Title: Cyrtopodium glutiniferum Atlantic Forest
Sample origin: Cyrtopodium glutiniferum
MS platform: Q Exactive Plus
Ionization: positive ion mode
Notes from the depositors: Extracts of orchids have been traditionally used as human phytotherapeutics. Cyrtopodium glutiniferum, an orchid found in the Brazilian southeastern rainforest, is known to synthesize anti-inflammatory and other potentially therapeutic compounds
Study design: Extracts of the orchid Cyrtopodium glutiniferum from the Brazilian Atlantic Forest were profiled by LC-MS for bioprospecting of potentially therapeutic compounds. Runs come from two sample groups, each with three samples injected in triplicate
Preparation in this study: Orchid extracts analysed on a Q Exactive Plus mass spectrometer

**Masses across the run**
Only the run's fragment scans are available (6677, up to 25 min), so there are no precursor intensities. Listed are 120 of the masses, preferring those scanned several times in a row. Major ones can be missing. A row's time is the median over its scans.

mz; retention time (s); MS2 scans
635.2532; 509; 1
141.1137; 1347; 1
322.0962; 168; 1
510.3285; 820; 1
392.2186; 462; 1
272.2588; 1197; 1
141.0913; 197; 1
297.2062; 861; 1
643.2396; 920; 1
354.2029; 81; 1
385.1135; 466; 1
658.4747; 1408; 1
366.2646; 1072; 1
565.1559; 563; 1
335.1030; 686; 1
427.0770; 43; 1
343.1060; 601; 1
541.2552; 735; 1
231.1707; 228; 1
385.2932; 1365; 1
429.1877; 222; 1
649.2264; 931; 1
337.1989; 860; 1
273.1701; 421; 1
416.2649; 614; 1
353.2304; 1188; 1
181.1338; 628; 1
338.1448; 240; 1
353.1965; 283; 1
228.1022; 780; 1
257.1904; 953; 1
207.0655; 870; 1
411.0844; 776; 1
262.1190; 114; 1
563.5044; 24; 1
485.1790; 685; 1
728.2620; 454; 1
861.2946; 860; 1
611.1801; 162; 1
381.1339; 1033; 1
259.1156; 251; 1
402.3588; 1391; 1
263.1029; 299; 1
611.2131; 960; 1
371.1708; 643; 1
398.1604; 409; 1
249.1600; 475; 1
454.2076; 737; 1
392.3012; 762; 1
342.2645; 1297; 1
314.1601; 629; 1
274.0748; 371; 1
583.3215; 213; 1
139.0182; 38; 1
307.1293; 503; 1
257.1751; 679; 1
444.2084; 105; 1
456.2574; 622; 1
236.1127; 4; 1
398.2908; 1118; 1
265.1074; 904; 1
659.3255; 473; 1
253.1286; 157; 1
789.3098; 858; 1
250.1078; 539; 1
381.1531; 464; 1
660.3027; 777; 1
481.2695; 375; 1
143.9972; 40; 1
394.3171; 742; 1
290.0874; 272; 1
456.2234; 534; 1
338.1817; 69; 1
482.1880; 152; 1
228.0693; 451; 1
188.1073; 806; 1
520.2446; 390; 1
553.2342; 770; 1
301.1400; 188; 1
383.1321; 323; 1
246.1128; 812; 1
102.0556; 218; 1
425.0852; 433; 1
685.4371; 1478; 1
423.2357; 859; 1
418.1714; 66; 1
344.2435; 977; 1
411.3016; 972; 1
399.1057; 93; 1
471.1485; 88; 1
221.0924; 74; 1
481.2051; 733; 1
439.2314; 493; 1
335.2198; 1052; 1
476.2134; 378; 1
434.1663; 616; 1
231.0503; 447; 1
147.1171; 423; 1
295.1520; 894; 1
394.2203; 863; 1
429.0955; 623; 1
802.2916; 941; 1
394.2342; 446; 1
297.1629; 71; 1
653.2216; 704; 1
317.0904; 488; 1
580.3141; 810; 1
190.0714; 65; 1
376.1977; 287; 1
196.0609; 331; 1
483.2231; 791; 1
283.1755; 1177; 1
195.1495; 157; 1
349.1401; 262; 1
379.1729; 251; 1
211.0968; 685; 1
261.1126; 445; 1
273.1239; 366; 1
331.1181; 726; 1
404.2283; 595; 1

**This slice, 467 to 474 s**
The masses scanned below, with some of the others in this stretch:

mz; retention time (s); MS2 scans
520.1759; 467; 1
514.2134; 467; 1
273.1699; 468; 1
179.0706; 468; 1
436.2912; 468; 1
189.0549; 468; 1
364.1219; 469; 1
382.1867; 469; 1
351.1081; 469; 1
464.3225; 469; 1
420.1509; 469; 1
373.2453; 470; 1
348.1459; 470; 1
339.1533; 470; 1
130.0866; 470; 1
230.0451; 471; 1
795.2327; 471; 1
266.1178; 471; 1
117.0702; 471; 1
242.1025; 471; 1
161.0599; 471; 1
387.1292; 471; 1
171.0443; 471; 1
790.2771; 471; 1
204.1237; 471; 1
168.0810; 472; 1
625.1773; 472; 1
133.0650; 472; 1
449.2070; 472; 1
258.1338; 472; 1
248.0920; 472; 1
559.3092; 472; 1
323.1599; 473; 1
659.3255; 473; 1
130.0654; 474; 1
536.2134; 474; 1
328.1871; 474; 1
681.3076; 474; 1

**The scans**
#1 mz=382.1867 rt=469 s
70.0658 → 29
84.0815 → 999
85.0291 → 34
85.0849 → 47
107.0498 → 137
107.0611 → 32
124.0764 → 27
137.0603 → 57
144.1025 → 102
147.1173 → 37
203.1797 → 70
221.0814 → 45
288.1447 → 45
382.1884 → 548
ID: Best ion formula, uncertain: C19H28NO7+.
Assigned peaks: 382.1884 C19H28NO7+ (precursor); 221.0814 C12H13O4+ (loss of C7H15NO3); 203.1797 C15H23+ (loss of C4H5NO7); 144.1025 C7H14NO2+; 137.0603 C8H9O2+; 107.0498 C7H7O+; 84.0815 C5H10N+

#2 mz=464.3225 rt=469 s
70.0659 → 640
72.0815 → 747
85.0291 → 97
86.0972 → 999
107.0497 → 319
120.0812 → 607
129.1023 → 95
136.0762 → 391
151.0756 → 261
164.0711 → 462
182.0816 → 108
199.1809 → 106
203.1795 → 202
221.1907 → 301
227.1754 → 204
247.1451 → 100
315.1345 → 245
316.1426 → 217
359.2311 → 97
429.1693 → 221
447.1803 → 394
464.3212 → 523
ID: Formula candidates: C23H46NO8+ 0.58. Under C23H46NO8+: peaks explained: 221.1907 C15H25O+, 182.0816 C9H12NO3+, 164.0711 C9H10NO2+, 151.0756 C9H11O2+, 107.0497 C7H7O+, 85.0291 C4H5O2+. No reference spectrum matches.

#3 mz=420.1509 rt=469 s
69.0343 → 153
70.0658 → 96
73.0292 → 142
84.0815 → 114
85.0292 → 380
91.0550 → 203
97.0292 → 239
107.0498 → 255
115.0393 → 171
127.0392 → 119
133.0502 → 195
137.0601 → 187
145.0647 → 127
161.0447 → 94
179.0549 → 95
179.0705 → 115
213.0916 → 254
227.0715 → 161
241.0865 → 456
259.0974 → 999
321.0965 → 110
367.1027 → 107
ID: Best ion formula, uncertain: C17H26NO11+.
Assigned peaks: 259.0974 C15H15O4+; 241.0865 C15H13O3+; 227.0715 C14H11O3+; 213.0916 C14H13O2+; 179.0705 C10H11O3+; 161.0447 C6H9O5+; 145.0647 C10H9O+; 137.0601 C8H9O2+; 133.0502 C5H9O4+; 127.0392 C6H7O3+; 115.0393 C5H7O3+; 107.0498 C7H7O+; 97.0292 C5H5O2+; 91.0550 C7H7+; 85.0292 C4H5O2+; 73.0292 C3H5O2+; 69.0343 C4H5O+

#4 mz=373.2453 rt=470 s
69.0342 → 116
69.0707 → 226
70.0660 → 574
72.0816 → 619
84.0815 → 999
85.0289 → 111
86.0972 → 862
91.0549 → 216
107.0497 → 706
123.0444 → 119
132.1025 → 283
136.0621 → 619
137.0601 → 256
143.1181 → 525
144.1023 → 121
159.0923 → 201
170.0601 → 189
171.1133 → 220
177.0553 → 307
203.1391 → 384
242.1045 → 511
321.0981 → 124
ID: Fragments with one fitting formula: 171.1133 C8H15N2O2+, 159.0923 C10H11N2+, 144.1023 C7H14NO2+, 136.0621 C5H6N5+, 132.1025 C6H14NO2+, 123.0444 C7H7O2+, 107.0497 C7H7O+, 91.0549 C7H7+, 86.0972 C5H12N+, 85.0289 C4H5O2+, 84.0815 C5H10N+, 72.0816 C4H10N+, 70.0660 C4H8N+, 69.0707 C5H9+, 69.0342 C4H5O+. Possible markers: 159.0923 (tryptophan immonium), 136.0621 (protonated adenine), 91.0549 (benzyl or tropylium). Formula candidates: C17H33N4O5+ 0.11. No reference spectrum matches.

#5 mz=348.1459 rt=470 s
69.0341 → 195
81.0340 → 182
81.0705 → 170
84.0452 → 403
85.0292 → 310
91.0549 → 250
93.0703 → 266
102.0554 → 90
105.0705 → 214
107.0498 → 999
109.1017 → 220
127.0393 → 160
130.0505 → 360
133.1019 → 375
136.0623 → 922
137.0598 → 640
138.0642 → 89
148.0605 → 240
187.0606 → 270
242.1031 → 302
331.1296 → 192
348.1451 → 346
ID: Fragments with one fitting formula: 136.0623 C5H6N5+, 133.1019 C10H13+, 130.0505 C5H8NO3+, 127.0393 C6H7O3+, 109.1017 C8H13+, 107.0498 C7H7O+, 105.0705 C8H9+, 102.0554 C4H8NO2+, 93.0703 C7H9+, 91.0549 C7H7+, 85.0292 C4H5O2+, 84.0452 C4H6NO+, 81.0705 C6H9+, 81.0340 C5H5O+, 69.0341 C4H5O+. Possible markers: 136.0623 (protonated adenine), 91.0549 (benzyl or tropylium), 84.0452 (glutamate or glutamine fragment). No confident formula. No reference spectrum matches.

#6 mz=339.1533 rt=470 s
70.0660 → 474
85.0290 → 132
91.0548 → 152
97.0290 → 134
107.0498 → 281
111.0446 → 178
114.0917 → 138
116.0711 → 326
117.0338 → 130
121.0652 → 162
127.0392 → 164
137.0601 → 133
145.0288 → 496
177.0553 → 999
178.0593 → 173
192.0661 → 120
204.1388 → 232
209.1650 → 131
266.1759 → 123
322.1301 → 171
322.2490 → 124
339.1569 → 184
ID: Likely formula C14H24N2O6 ([M+Na]+, ion C14H24N2NaO6+). This scan alone may not settle the call.
Assigned peaks: 339.1569 C14H24N2NaO6+ (precursor); 204.1388 C13H18NO+; 177.0553 C10H9O3+; 145.0288 C9H5O2+; 137.0601 C8H9O2+; 127.0392 C6H7O3+; 121.0652 C8H9O+; 117.0338 C8H5O+; 116.0711 C5H10NO2+; 114.0917 C6H12NO+; 111.0446 C6H7O2+; 107.0498 C7H7O+; 97.0290 C5H5O2+; 91.0548 C7H7+; 85.0290 C4H5O2+; 70.0660 C4H8N+

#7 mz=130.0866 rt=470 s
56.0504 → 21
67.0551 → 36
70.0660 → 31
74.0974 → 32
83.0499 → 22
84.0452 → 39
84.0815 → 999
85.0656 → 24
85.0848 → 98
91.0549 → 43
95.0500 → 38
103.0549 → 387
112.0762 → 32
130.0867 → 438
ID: Likely formula C6H11NO2 ([M+H]+, ion C6H12NO2+).
Assigned peaks: 130.0867 C6H12NO2+ (precursor); 84.0815 C5H10N+ (loss of CH2O2)

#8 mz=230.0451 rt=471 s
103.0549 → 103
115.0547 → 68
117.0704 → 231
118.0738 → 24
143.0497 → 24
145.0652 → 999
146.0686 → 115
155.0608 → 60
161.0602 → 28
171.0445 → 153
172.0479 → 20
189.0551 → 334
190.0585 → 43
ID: Fragments with one fitting formula: 115.0547 C9H7+, 103.0549 C8H7+. No confident formula. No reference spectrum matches.

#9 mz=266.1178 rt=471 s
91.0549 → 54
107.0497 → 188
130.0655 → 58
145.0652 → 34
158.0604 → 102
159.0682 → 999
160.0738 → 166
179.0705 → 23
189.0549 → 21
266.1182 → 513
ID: Likely formula C17H15NO2 ([M+H]+, ion C17H16NO2+).
Assigned peaks: 266.1182 C17H16NO2+ (precursor); 159.0682 C10H9NO+•; 158.0604 C10H8NO+ (loss of C7H8O); 130.0655 C9H8N+ (loss of C8H8O2); 107.0497 C7H7O+ (loss of C10H9NO); 91.0549 C7H7+ (loss of C10H9NO2)

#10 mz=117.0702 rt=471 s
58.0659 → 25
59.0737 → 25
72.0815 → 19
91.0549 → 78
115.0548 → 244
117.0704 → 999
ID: Ion formula C9H9+; adduct and structure open.

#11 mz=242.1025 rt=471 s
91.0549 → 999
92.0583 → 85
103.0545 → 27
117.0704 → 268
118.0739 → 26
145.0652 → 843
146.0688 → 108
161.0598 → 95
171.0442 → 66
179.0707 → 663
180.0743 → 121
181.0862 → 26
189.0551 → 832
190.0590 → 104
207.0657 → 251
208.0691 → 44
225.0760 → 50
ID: Likely formula C11H12O5 ([M+NH4]+, ion C11H16NO5+).
Assigned peaks: 207.0657 C11H11O4+ (loss of H2O + NH3); 189.0551 C11H9O3+ (loss of 2 H2O + NH3); 179.0707 C10H11O3+ (loss of CH5NO2); 171.0442 C11H7O2+; 161.0598 C10H9O2+; 145.0652 C10H9O+; 117.0704 C9H9+ (loss of C2H7NO5); 91.0549 C7H7+ (loss of C4H9NO5)
Structure candidates for C11H12O5 [M+NH4]+, most likely first: 0.50 2-Benzyl-2-hydroxybutanedioic acid, O=C(O)CC(O)(Cc1ccccc1)C(=O)O; 0.50 something else

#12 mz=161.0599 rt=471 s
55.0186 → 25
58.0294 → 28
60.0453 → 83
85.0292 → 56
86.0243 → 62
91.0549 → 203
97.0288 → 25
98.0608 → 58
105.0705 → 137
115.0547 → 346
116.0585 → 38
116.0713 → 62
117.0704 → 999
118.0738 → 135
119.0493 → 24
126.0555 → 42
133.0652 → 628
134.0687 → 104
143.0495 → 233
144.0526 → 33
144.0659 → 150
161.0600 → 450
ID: Likely formula C10H8O2 ([M+H]+, ion C10H9O2+).
Assigned peaks: 161.0600 C10H9O2+ (precursor); 143.0495 C10H7O+ (loss of H2O); 133.0652 C9H9O+ (loss of CO); 117.0704 C9H9+ (loss of CO2); 115.0547 C9H7+ (loss of CH2O2); 105.0705 C8H9+ (loss of C2O2); 91.0549 C7H7+ (loss of C3H2O2); 85.0292 C4H5O2+ (loss of C6H4)

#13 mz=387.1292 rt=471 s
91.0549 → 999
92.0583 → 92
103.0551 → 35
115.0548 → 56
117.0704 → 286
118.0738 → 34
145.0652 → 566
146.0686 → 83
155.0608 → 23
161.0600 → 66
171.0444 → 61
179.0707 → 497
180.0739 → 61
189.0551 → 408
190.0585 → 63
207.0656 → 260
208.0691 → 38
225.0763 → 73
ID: Likely formula C17H22O10 ([M+H]+, ion C17H23O10+).
Assigned peaks: 225.0763 C11H13O5+ (loss of C6H10O5); 207.0656 C11H11O4+ (loss of C6H12O6); 189.0551 C11H9O3+ (loss of C6H14O7); 179.0707 C10H11O3+; 171.0444 C11H7O2+; 161.0600 C10H9O2+; 145.0652 C10H9O+; 117.0704 C9H9+; 115.0548 C9H7+; 91.0549 C7H7+

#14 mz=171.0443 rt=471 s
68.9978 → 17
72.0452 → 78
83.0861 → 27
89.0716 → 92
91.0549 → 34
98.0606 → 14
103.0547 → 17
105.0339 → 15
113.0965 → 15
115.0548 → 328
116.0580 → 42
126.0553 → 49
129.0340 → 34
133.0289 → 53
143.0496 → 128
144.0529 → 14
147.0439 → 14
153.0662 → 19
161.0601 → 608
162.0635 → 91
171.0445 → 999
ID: Ion formula C11H7O2+; adduct and structure open.

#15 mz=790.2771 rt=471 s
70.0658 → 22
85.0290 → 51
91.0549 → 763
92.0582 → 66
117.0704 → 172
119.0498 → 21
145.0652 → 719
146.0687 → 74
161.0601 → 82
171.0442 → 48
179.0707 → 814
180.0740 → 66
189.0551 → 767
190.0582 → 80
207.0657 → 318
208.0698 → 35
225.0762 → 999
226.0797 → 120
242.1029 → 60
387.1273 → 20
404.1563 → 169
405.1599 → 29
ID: Elutes with scan 13, and the two masses fit one molecule, C17H22O10, as [M+H]+ there and [2M+NH4]+ here. The ion is then C34H48NO20+.
Assigned peaks: 404.1563 C17H26NO10+; 242.1029 C11H16NO5+; 225.0762 C11H13O5+; 207.0657 C11H11O4+; 189.0551 C11H9O3+; 179.0707 C10H11O3+; 171.0442 C11H7O2+; 161.0601 C10H9O2+; 145.0652 C10H9O+; 117.0704 C9H9+; 91.0549 C7H7+; 85.0290 C4H5O2+

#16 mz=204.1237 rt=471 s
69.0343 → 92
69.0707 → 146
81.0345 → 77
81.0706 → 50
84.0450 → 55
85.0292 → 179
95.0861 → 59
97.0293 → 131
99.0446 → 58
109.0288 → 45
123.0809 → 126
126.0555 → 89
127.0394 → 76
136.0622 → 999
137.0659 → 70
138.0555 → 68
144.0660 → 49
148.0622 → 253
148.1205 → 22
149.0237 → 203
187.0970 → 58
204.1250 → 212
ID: Mass differences fit C4H8 to 148.0622, C5H8 to 136.0622. Fragments with one fitting formula: 148.0622 C6H6N5+, 136.0622 C5H6N5+, 99.0446 C5H7O2+, 95.0861 C7H11+, 85.0292 C4H5O2+, 84.0450 C4H6NO+, 69.0707 C5H9+, 69.0343 C4H5O+. Possible markers: 136.0622 (protonated adenine). No confident formula. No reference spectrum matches.

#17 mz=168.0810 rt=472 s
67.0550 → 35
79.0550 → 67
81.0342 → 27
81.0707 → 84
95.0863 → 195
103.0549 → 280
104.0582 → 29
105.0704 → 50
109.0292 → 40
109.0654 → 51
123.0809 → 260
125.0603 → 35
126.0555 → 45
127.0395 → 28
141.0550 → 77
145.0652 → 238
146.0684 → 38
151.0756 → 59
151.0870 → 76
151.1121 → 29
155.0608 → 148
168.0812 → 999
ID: Fragments with one fitting formula: 79.0550 C6H7+, 67.0550 C5H7+. No confident formula. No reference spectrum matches.

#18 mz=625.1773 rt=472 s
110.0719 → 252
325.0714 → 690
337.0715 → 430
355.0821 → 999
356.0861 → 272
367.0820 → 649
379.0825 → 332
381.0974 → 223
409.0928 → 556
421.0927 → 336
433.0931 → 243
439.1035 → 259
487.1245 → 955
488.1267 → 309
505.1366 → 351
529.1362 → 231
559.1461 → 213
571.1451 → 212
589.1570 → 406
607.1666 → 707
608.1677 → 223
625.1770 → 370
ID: Ion formula C28H33O16+; adduct and structure open.

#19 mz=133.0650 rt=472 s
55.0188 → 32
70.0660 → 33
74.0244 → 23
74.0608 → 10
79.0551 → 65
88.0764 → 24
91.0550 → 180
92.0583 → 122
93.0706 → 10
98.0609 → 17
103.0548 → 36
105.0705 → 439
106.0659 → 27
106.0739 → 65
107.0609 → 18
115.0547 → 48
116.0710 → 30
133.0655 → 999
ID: Ion formula C9H9O+; adduct and structure open. This scan alone may not settle the call.
Assigned peaks: 133.0655 C9H9O+ (precursor); 115.0547 C9H7+ (loss of H2O); 105.0705 C8H9+ (loss of CO); 103.0548 C8H7+ (loss of CH2O); 91.0550 C7H7+ (loss of C2H2O); 79.0551 C6H7+ (loss of C3H2O); 55.0188 C3H3O+ (loss of C6H6)

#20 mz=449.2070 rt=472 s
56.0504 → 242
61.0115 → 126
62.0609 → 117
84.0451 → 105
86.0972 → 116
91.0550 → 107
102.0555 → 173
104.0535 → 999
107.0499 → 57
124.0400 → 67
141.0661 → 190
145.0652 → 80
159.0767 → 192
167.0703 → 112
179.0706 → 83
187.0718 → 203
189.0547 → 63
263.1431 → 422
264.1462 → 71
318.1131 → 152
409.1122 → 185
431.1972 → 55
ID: Likely formula C18H32N4O7S ([M+H]+, ion C18H33N4O7S+).
Assigned peaks: 431.1972 C18H31N4O6S+ (loss of H2O); 318.1131 C12H20N3O5S+ (loss of C6H13NO2); 263.1431 C11H23N2O3S+ (loss of C7H10N2O4); 187.0718 C7H11N2O4+; 179.0706 C10H11O3+; 167.0703 C9H11O3+; 159.0767 C6H11N2O3+; 145.0652 C10H9O+; 141.0661 C6H9N2O2+; 124.0400 C6H6NO2+; 107.0499 C7H7O+; 104.0535 C4H10NS+; 102.0555 C4H8NO2+; 91.0550 C7H7+; 86.0972 C5H12N+; 84.0451 C4H6NO+; 62.0609 C2H8NO+; 61.0115 C2H5S+; 56.0504 C3H6N+

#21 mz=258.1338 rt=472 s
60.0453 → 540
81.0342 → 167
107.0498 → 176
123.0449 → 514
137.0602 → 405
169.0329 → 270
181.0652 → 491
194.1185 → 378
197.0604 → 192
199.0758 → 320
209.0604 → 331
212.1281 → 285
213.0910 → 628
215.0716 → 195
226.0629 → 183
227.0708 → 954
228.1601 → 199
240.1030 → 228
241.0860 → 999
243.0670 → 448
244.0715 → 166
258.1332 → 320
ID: Mass differences fit CH2O2 to 212.1281, CH2O2 + H2O to 194.1185. Fragments with one fitting formula: 123.0449 C7H7O2+, 107.0498 C7H7O+, 81.0342 C5H5O+. No confident formula. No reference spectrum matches.

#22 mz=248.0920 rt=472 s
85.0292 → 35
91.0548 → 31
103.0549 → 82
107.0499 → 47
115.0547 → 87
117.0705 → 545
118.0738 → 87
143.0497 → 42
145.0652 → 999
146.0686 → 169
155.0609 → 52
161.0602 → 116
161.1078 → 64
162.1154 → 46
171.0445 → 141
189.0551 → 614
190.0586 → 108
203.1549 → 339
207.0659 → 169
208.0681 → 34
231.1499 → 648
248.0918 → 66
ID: Best ion formula, uncertain: C13H14NO4+. This ion alone may not settle the call.
Assigned peaks: 248.0918 C13H14NO4+ (precursor); 207.0659 C11H11O4+ (loss of C2H3N); 189.0551 C11H9O3+ (loss of C2H5NO); 171.0445 C11H7O2+ (loss of C2H7NO2); 161.0602 C10H9O2+ (loss of C3H5NO2); 145.0652 C10H9O+ (loss of C3H5NO3); 143.0497 C10H7O+ (loss of C3H7NO3); 117.0705 C9H9+ (loss of C4H5NO4); 115.0547 C9H7+ (loss of C4H7NO4); 107.0499 C7H7O+ (loss of C6H7NO3); 103.0549 C8H7+ (loss of C5H7NO4)

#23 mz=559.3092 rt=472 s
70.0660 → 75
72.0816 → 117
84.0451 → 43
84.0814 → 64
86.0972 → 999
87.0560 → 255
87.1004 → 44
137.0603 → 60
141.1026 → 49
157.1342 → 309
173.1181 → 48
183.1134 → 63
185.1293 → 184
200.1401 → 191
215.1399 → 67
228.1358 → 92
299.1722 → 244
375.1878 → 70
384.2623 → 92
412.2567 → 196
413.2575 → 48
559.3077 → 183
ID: Likely formula C24H42N6O9 ([M+H]+, ion C24H43N6O9+).
Assigned peaks: 559.3077 C24H43N6O9+ (precursor); 228.1358 C10H18N3O3+; 215.1399 C10H19N2O3+; 200.1401 C9H18N3O2+; 185.1293 C9H17N2O2+; 183.1134 C9H15N2O2+; 173.1181 C9H17O3+; 157.1342 C8H17N2O+; 141.1026 C7H13N2O+; 137.0603 C8H9O2+; 87.0560 C3H7N2O+; 86.0972 C5H12N+; 84.0814 C5H10N+; 84.0451 C4H6NO+; 72.0816 C4H10N+; 70.0660 C4H8N+

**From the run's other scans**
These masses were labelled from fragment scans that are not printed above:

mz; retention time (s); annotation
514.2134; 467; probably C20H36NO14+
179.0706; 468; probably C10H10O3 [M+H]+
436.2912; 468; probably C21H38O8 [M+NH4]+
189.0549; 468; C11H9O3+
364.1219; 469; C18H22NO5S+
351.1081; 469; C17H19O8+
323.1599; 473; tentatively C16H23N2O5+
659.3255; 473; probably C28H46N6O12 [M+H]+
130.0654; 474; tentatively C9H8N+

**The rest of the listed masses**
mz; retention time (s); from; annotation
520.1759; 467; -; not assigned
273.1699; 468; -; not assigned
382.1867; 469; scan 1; tentatively C19H28NO7+
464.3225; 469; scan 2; not assigned
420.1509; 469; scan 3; tentatively C17H26NO11+
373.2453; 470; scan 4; not assigned
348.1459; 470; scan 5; not assigned
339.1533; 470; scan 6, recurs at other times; probably C14H24N2O6 [M+Na]+ (perhaps background, or a peak's tail)
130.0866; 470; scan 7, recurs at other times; probably C6H11NO2 [M+H]+ (perhaps background, or a peak's tail)
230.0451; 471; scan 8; not assigned
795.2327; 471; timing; probably [2M+Na]+ of the molecule that gives 387.1292 (C17H22O10)
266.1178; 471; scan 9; probably C17H15NO2 [M+H]+
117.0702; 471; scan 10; probably C9H9+
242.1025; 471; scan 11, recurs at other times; probably C11H12O5 [M+NH4]+ (perhaps background, or a peak's tail)
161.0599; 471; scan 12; probably C10H8O2 [M+H]+
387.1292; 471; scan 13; probably C17H22O10 [M+H]+
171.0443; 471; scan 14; probably C11H7O2+
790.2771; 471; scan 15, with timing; probably [2M+NH4]+ of the molecule that gives 387.1292 (C17H22O10)
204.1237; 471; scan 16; not assigned
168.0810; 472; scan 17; not assigned
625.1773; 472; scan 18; probably C28H33O16+
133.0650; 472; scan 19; probably C9H9O+
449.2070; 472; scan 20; probably C18H32N4O7S [M+H]+
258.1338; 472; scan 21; not assigned
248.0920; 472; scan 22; tentatively C13H14NO4+
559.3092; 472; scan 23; probably C24H42N6O9 [M+H]+
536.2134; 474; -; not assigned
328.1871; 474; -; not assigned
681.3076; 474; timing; probably [M+Na]+ of the molecule that gives 659.3255 (C28H46N6O12)

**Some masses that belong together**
- At 471 s, 3 masses probably come from one molecule, C17H22O10: 387.1292 [M+H]+, 795.2327 [2M+Na]+ and 790.2771 [2M+NH4]+.
- At 473 s, 2 masses probably come from one molecule, C28H46N6O12: 659.3255 [M+H]+ and 681.3076 [M+Na]+.